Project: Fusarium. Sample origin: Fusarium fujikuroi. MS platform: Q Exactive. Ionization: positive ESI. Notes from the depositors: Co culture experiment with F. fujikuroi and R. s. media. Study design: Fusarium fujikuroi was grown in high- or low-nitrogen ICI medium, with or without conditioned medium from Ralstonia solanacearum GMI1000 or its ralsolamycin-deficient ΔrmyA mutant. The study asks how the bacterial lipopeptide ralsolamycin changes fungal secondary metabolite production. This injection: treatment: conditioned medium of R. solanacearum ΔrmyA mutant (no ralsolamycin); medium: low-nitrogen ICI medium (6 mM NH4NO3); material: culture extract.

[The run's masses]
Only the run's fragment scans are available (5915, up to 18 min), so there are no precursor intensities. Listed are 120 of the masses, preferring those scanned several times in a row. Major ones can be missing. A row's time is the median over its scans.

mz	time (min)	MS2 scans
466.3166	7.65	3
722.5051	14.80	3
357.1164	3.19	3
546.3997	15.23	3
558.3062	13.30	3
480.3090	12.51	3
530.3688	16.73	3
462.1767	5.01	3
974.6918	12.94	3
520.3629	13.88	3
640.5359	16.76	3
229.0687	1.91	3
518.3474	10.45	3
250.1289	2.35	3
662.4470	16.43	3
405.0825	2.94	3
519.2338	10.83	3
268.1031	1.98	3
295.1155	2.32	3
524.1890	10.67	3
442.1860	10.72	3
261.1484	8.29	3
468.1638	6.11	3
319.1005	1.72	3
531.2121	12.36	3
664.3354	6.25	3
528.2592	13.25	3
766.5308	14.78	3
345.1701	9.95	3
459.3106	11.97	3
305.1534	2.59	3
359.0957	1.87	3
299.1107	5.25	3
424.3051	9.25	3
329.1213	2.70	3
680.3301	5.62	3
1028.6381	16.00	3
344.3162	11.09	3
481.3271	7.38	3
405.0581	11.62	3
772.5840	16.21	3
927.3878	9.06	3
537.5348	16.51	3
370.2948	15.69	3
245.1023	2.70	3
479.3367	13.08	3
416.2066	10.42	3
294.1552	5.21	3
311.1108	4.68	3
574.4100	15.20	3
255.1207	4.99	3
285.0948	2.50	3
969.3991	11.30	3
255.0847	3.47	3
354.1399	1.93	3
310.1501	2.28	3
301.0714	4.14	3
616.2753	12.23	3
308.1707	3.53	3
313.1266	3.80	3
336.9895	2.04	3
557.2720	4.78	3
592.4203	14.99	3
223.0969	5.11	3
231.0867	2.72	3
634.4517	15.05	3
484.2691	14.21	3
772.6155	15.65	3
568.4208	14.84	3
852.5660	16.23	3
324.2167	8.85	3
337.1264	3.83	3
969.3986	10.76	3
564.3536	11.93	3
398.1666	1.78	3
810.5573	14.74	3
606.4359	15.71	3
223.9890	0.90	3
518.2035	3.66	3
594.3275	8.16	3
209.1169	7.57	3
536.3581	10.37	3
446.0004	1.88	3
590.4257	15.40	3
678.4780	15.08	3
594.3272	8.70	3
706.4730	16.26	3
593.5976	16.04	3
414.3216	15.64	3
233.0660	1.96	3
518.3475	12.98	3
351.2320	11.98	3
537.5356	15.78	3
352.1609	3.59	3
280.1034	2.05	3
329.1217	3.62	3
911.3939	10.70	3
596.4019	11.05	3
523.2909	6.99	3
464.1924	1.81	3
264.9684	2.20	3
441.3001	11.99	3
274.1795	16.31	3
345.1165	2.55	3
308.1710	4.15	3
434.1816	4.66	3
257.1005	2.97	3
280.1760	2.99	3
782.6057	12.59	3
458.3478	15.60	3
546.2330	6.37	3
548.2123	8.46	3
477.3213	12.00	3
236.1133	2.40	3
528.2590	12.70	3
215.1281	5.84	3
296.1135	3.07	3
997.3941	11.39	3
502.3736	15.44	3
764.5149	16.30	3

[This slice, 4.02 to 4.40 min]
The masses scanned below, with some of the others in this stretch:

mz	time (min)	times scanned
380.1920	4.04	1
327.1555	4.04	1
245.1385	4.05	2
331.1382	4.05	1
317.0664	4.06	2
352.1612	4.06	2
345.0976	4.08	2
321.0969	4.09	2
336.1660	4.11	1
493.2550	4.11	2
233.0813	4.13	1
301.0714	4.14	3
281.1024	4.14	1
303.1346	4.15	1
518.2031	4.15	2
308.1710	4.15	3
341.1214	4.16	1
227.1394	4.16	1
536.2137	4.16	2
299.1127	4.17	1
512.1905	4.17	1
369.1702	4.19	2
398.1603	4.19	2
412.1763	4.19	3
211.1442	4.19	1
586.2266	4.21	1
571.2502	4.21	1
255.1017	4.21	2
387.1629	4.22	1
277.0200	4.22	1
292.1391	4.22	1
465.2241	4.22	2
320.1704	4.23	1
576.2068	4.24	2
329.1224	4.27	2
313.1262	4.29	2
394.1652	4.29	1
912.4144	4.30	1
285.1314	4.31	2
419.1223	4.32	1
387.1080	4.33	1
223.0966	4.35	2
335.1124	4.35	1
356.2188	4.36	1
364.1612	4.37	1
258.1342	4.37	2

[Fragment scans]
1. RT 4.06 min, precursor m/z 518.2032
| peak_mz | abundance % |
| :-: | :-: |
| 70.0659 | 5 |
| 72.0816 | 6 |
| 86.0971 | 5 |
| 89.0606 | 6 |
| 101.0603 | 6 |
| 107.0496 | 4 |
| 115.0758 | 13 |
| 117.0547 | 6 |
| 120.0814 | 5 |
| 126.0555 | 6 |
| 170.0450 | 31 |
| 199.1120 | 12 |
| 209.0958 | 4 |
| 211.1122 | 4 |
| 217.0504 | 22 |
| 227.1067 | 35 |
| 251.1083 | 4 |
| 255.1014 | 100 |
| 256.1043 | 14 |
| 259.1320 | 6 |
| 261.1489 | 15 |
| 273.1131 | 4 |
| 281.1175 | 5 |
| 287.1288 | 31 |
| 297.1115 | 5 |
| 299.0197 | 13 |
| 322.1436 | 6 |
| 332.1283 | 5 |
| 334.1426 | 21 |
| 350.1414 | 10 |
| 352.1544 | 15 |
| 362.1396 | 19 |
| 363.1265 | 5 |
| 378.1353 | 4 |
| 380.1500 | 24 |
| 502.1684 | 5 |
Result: Small ions: 126.0555 C6H8NO2+, 117.0547 C5H9O3+, 115.0758 C6H11O2+, 89.0606 C4H9O2+, 72.0816 C4H10N+. Formula candidates: C26H32NO10+, score 0.20.

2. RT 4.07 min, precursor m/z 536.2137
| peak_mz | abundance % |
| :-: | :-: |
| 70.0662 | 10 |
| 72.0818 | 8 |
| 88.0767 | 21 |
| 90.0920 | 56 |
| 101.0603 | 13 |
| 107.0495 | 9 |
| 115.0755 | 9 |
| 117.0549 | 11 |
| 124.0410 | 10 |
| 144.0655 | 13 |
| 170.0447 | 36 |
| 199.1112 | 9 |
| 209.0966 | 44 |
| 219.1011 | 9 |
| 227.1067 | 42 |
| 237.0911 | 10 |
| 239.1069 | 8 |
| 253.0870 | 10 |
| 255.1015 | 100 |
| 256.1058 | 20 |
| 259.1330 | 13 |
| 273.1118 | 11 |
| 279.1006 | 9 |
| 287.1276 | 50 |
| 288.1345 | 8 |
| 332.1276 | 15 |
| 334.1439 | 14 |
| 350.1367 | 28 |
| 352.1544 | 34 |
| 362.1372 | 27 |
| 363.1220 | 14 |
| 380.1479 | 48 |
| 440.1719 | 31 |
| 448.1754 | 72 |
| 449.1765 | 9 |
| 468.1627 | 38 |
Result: Small ions: 144.0655 C6H10NO3+, 117.0549 C5H9O3+, 101.0603 C5H9O2+, 90.0920 C4H12NO+, 88.0767 C4H10NO+.

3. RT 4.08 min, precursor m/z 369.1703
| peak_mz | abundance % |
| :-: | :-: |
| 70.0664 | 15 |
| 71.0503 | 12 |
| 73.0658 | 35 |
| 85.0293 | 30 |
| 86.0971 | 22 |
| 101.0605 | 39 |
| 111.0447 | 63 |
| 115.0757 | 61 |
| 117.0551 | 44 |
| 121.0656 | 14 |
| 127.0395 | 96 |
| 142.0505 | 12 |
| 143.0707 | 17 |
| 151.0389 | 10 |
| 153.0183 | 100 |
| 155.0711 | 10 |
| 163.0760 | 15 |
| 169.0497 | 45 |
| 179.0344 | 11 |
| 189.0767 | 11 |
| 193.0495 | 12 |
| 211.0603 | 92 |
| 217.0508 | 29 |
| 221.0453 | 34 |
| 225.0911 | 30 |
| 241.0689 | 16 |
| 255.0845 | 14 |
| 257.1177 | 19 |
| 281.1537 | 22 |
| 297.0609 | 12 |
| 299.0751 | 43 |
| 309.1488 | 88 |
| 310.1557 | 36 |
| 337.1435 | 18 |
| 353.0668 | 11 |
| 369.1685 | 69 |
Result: Small ions: 127.0395 C6H7O3+, 117.0551 C5H9O3+, 115.0757 C6H11O2+, 111.0447 C6H7O2+, 101.0605 C5H9O2+.

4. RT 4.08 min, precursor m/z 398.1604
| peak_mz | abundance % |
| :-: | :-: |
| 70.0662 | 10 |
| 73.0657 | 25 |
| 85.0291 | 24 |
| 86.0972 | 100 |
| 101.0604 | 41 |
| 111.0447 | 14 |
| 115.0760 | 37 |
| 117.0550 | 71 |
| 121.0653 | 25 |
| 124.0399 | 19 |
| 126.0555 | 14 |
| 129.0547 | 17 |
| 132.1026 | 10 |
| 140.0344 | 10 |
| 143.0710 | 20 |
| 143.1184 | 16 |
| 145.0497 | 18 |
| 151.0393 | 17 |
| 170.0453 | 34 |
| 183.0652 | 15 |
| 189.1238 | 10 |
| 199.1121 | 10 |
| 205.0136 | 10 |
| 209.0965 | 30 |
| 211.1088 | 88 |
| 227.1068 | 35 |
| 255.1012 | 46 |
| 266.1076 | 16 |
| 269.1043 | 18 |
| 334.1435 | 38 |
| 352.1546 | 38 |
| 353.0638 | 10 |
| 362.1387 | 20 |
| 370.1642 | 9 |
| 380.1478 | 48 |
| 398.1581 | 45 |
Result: Tentative composition C22H24NO6+. Another ion of the same compound would help confirm this.

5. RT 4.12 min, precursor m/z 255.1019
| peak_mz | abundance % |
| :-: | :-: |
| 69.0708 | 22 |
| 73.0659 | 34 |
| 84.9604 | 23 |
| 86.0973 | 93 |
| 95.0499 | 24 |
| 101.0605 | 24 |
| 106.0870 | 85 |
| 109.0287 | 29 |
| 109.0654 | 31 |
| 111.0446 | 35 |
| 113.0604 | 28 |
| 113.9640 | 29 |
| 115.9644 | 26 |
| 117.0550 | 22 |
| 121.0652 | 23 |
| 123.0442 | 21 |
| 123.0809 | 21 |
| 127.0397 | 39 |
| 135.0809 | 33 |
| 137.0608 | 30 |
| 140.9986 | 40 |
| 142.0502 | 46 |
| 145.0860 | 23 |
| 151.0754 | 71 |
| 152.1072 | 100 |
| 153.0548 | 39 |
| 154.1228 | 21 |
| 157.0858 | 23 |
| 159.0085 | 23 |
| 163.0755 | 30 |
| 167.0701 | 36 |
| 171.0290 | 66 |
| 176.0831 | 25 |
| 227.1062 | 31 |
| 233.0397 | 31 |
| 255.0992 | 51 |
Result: Small ions: 135.0809 C9H11O+, 127.0397 C6H7O3+, 111.0446 C6H7O2+, 106.0870 C4H12NO2+, 86.0973 C5H12N+.

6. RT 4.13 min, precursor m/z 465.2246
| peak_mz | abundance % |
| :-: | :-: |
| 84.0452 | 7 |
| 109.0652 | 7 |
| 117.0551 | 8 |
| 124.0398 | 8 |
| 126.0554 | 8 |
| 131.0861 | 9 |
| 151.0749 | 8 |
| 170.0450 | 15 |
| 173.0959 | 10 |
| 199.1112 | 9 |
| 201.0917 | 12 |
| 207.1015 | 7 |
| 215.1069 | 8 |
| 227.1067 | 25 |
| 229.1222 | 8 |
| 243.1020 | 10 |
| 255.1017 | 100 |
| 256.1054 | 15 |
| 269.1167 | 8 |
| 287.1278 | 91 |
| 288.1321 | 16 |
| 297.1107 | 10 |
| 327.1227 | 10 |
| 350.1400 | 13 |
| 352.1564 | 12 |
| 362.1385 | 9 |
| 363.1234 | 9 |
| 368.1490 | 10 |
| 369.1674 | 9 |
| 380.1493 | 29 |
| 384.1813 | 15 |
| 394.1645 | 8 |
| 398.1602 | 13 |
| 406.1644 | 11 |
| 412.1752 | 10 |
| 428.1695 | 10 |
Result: Peaks explained: 380.1493 C22H22NO5+, 287.1278 C17H19O4+, 255.1017 C16H15O3+, 227.1067 C15H15O2+. Tentative composition C23H33N2O8+.

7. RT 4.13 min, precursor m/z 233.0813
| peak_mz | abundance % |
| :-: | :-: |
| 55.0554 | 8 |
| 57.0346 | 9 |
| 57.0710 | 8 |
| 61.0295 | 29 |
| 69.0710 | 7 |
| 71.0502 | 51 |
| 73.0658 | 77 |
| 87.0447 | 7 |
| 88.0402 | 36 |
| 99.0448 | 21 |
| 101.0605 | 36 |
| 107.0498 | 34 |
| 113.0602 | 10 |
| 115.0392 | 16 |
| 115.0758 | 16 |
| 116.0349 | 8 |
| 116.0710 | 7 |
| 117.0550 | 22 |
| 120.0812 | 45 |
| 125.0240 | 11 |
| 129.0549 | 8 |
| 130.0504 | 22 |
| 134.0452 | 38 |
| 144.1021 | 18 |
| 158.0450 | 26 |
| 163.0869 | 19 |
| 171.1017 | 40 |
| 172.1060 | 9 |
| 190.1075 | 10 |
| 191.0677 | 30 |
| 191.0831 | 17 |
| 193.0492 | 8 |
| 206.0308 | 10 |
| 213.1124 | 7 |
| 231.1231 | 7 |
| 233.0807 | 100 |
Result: Small ions: 115.0392 C5H7O3+, 107.0498 C7H7O+, 101.0605 C5H9O2+, 99.0448 C5H7O2+, 88.0402 C3H6NO2+.

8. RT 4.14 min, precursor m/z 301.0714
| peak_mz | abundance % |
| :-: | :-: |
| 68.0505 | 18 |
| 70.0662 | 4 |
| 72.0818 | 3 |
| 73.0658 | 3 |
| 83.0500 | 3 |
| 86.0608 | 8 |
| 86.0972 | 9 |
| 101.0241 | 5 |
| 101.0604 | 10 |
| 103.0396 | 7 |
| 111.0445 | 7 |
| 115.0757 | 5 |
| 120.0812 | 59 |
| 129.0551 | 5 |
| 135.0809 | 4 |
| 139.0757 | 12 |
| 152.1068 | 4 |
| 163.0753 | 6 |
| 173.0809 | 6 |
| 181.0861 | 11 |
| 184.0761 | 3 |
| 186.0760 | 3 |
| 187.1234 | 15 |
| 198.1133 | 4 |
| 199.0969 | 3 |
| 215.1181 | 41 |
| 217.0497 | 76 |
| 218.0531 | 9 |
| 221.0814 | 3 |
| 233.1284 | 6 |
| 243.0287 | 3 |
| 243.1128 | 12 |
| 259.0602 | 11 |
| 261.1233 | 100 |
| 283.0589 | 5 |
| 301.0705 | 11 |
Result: Small ions: 120.0812 C8H10N+, 111.0445 C6H7O2+, 101.0604 C5H9O2+, 86.0972 C5H12N+, 86.0608 C4H8NO+.

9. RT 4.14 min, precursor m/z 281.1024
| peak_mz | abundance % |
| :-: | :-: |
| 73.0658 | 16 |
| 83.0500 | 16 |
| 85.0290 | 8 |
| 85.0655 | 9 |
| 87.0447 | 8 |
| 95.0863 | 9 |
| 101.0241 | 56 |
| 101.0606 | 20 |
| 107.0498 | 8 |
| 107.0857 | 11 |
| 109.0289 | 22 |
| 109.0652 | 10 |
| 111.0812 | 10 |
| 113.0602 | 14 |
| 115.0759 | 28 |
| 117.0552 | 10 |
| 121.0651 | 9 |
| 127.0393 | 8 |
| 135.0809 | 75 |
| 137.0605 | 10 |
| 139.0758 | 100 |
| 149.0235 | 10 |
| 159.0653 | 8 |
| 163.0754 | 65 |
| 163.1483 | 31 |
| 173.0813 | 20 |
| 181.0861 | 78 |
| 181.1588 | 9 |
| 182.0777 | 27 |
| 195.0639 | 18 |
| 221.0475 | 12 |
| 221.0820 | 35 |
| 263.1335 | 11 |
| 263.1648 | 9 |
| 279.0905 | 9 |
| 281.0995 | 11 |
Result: Assigned product ions: 181.0861 C10H13O3+, 163.0754 C10H11O2+, 139.0758 C8H11O2+, 135.0809 C9H11O+. The ion is C14H17O6+.

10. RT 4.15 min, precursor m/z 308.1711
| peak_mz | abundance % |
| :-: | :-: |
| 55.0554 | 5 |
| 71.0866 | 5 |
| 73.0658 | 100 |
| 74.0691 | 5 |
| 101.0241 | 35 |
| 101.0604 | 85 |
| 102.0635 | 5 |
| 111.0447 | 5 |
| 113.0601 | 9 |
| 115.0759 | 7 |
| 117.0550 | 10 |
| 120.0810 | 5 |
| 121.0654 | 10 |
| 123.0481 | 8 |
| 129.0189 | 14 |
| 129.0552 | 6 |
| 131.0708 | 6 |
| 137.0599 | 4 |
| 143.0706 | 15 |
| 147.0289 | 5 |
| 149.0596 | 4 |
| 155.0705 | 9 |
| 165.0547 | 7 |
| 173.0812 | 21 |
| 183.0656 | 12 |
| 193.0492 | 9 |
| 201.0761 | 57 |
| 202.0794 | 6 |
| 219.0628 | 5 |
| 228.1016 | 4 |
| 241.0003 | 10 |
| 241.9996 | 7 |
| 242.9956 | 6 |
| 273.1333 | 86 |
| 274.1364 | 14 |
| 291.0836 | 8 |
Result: Small ions: 143.0706 C7H11O3+, 117.0550 C5H9O3+, 113.0601 C6H9O2+, 101.0604 C5H9O2+, 101.0241 C4H5O3+.

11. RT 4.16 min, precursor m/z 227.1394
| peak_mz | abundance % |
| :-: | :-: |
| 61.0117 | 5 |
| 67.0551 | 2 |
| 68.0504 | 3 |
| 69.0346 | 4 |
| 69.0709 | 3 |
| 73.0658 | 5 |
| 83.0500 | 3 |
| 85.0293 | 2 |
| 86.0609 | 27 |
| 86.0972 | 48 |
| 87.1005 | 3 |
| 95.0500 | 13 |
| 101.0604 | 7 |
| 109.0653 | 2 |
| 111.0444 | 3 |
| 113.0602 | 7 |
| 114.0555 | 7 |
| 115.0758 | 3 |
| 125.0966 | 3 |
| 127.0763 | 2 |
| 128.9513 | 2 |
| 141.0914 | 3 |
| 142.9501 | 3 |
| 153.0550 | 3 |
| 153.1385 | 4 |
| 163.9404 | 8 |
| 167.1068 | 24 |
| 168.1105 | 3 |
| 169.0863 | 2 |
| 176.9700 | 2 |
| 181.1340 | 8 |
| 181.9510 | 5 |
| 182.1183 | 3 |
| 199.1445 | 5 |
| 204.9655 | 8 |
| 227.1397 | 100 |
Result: The ion is C11H19N2O3+. Likely class: Carboxylic acids and derivatives.

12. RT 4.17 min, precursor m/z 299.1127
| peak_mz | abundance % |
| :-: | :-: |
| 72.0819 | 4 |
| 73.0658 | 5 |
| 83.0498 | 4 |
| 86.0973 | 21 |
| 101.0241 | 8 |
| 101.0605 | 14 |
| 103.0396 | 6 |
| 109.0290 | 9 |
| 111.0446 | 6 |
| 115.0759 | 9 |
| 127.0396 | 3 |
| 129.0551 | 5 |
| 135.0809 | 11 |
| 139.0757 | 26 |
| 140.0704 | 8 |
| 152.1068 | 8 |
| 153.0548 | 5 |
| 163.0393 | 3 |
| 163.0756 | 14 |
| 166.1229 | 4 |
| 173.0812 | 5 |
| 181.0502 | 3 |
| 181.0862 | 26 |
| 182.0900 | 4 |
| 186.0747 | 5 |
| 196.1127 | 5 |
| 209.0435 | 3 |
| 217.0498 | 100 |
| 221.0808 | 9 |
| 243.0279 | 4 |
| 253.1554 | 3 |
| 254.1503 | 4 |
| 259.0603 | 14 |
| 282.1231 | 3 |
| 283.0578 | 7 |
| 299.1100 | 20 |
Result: Likely calcium adduct ion: CaC8H23N2O7+.

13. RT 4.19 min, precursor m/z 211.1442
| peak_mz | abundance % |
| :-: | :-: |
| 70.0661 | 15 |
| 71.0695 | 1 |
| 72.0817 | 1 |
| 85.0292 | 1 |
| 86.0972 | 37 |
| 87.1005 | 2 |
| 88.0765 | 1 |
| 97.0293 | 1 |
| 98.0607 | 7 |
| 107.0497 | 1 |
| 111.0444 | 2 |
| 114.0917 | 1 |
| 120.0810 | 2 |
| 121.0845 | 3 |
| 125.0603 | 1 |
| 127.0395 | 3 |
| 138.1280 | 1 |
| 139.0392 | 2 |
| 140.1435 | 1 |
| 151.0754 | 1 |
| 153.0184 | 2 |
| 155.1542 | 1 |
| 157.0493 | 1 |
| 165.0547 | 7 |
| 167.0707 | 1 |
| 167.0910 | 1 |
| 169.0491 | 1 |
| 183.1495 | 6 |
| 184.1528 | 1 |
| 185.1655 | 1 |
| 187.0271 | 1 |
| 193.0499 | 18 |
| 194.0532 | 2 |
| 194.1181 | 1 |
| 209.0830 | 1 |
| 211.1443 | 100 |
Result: Assigned product ions: 183.1495 C10H19N2O+, 98.0607 C5H8NO+, 86.0972 C5H12N+, 70.0661 C4H8N+. The ion is C11H19N2O2+. Likely class: Carboxylic acids and derivatives.
Candidates for C11H18N2O2 [M+H]+, with the chance of each:
  Cyclo(proline-leucine), CC(C)CC1NC(=O)C2CCCN2C1=O (0.25)
  something else (0.75)

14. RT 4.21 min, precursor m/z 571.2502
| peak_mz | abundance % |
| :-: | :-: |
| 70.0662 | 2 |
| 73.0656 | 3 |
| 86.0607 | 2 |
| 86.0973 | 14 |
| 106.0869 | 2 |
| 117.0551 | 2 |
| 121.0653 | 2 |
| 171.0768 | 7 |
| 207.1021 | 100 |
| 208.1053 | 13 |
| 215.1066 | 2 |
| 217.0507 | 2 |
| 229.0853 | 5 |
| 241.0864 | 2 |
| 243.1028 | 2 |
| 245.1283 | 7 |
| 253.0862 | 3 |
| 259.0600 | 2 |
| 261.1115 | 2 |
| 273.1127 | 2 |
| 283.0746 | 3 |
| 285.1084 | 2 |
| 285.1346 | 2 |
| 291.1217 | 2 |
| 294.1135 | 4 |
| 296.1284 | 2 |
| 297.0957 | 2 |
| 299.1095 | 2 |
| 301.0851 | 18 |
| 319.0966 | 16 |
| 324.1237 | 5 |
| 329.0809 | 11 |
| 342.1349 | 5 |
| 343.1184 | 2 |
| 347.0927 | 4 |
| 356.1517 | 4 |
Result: Small ions: 171.0768 C7H11N2O3+, 86.0973 C5H12N+.

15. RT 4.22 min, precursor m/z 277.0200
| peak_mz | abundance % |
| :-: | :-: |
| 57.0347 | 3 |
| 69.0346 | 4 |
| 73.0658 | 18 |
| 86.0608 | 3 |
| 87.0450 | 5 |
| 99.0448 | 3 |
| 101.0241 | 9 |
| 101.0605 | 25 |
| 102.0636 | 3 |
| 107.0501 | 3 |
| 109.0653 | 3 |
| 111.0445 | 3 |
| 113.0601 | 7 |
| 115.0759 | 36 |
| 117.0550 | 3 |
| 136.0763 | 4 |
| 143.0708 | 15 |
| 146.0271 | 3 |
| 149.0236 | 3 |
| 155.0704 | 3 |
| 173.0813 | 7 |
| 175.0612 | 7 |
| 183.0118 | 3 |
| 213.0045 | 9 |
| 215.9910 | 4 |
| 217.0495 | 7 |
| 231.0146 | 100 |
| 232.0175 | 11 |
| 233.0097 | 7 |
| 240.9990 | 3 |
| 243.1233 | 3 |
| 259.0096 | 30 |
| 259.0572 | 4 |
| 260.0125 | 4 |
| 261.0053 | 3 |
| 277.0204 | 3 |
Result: Mass differences fit H2O to 259.0096, CH2O2 to 231.0146. Formula candidates: C10H13O5S2+, score 0.54. The first would be C10H12O5S2 as [M+H]+. Assuming C10H13O5S2+: fragment formulas: 259.0096 C10H11O4S2+, 231.0146 C9H11O3S2+, 115.0759 C6H11O2+, 101.0605 C5H9O2+.

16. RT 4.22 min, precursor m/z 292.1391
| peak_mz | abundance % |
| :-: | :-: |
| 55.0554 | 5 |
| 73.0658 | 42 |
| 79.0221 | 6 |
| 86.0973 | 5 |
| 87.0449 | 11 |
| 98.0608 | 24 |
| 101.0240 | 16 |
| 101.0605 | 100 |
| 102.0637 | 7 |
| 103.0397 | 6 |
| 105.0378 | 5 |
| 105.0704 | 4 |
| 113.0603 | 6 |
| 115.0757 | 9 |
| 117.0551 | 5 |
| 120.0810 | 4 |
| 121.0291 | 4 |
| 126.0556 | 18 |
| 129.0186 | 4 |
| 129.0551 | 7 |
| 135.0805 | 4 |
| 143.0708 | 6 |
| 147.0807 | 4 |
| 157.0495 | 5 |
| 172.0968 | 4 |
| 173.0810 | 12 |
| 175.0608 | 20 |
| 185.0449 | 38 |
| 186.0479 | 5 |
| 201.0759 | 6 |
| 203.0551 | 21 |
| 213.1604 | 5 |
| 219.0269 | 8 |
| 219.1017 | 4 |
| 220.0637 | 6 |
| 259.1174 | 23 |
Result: Assigned product ions: 101.0605 C5H9O2+, 73.0658 C4H9O+. Tentative composition C12H22NO7+.

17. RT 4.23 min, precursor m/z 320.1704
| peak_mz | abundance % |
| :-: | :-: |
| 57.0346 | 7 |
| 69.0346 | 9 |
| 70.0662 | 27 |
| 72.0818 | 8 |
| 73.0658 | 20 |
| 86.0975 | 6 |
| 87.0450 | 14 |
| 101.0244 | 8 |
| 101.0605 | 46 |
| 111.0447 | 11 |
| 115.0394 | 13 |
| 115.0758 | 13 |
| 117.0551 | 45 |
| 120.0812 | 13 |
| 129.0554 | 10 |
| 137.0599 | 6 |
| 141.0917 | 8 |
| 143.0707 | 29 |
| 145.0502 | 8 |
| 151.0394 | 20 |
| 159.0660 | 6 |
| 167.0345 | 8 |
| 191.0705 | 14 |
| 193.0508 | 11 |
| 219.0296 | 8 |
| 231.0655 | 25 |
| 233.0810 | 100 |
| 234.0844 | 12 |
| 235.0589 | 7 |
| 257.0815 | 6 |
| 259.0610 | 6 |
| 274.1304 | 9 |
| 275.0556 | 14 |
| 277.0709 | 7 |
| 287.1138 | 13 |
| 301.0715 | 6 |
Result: Small ions: 143.0707 C7H11O3+, 120.0812 C8H10N+, 117.0551 C5H9O3+, 101.0605 C5H9O2+, 87.0450 C4H7O2+.

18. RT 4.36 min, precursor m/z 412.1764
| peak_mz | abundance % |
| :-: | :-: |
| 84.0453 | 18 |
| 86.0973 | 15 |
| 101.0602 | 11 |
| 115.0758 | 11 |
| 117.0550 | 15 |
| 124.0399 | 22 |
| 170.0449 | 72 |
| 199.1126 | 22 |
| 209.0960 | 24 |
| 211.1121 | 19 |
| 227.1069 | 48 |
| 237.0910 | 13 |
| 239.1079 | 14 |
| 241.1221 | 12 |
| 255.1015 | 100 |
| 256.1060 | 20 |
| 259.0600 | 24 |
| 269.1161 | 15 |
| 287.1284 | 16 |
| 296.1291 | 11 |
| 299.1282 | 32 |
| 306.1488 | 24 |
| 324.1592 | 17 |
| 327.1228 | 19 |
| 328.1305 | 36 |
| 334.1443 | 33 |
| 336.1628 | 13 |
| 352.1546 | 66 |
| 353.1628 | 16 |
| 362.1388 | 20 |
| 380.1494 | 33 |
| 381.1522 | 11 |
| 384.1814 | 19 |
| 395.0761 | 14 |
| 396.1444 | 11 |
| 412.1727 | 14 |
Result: Reads as metal adduct ion.

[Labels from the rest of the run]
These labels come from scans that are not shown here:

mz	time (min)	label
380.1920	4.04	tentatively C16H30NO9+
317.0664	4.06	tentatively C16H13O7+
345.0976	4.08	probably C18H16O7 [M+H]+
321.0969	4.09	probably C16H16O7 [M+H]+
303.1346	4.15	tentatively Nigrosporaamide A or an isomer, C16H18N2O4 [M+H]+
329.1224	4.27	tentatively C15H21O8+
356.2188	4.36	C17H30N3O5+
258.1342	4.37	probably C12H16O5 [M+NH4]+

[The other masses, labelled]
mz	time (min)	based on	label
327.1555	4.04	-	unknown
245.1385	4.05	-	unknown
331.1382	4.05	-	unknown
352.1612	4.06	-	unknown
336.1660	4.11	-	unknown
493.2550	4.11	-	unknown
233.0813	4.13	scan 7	unknown
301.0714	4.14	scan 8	unknown
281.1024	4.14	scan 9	C14H17O6+
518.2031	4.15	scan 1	unknown
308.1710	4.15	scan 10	unknown
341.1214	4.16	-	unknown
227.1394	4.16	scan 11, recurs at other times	C11H19N2O3+ (perhaps background, or a peak's tail)
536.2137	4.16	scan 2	unknown
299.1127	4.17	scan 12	probably a calcium adduct ion
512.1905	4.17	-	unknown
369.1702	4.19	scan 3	unknown
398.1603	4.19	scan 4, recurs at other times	tentatively C22H24NO6+ (perhaps background, or a peak's tail)
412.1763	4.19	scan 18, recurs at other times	probably a metal adduct ion (perhaps background, or a peak's tail)
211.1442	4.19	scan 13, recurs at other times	C11H19N2O2+ (perhaps background, or a peak's tail)
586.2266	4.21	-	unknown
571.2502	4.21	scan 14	unknown
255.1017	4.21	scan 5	unknown
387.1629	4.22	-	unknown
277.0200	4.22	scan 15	unknown
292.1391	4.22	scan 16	tentatively C12H22NO7+
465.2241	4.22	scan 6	tentatively C23H33N2O8+
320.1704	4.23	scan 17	unknown
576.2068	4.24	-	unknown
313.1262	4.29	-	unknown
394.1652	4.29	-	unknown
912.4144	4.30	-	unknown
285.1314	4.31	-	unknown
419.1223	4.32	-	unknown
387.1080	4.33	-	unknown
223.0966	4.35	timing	probably [M+H-H2O]+ of the molecule that gives 258.1342 (C12H16O5)
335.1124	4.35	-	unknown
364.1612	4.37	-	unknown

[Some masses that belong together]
- At 4.37 min, 2 masses probably come from one molecule, C12H16O5: 258.1342 [M+NH4]+ and 223.0966 [M+H-H2O]+.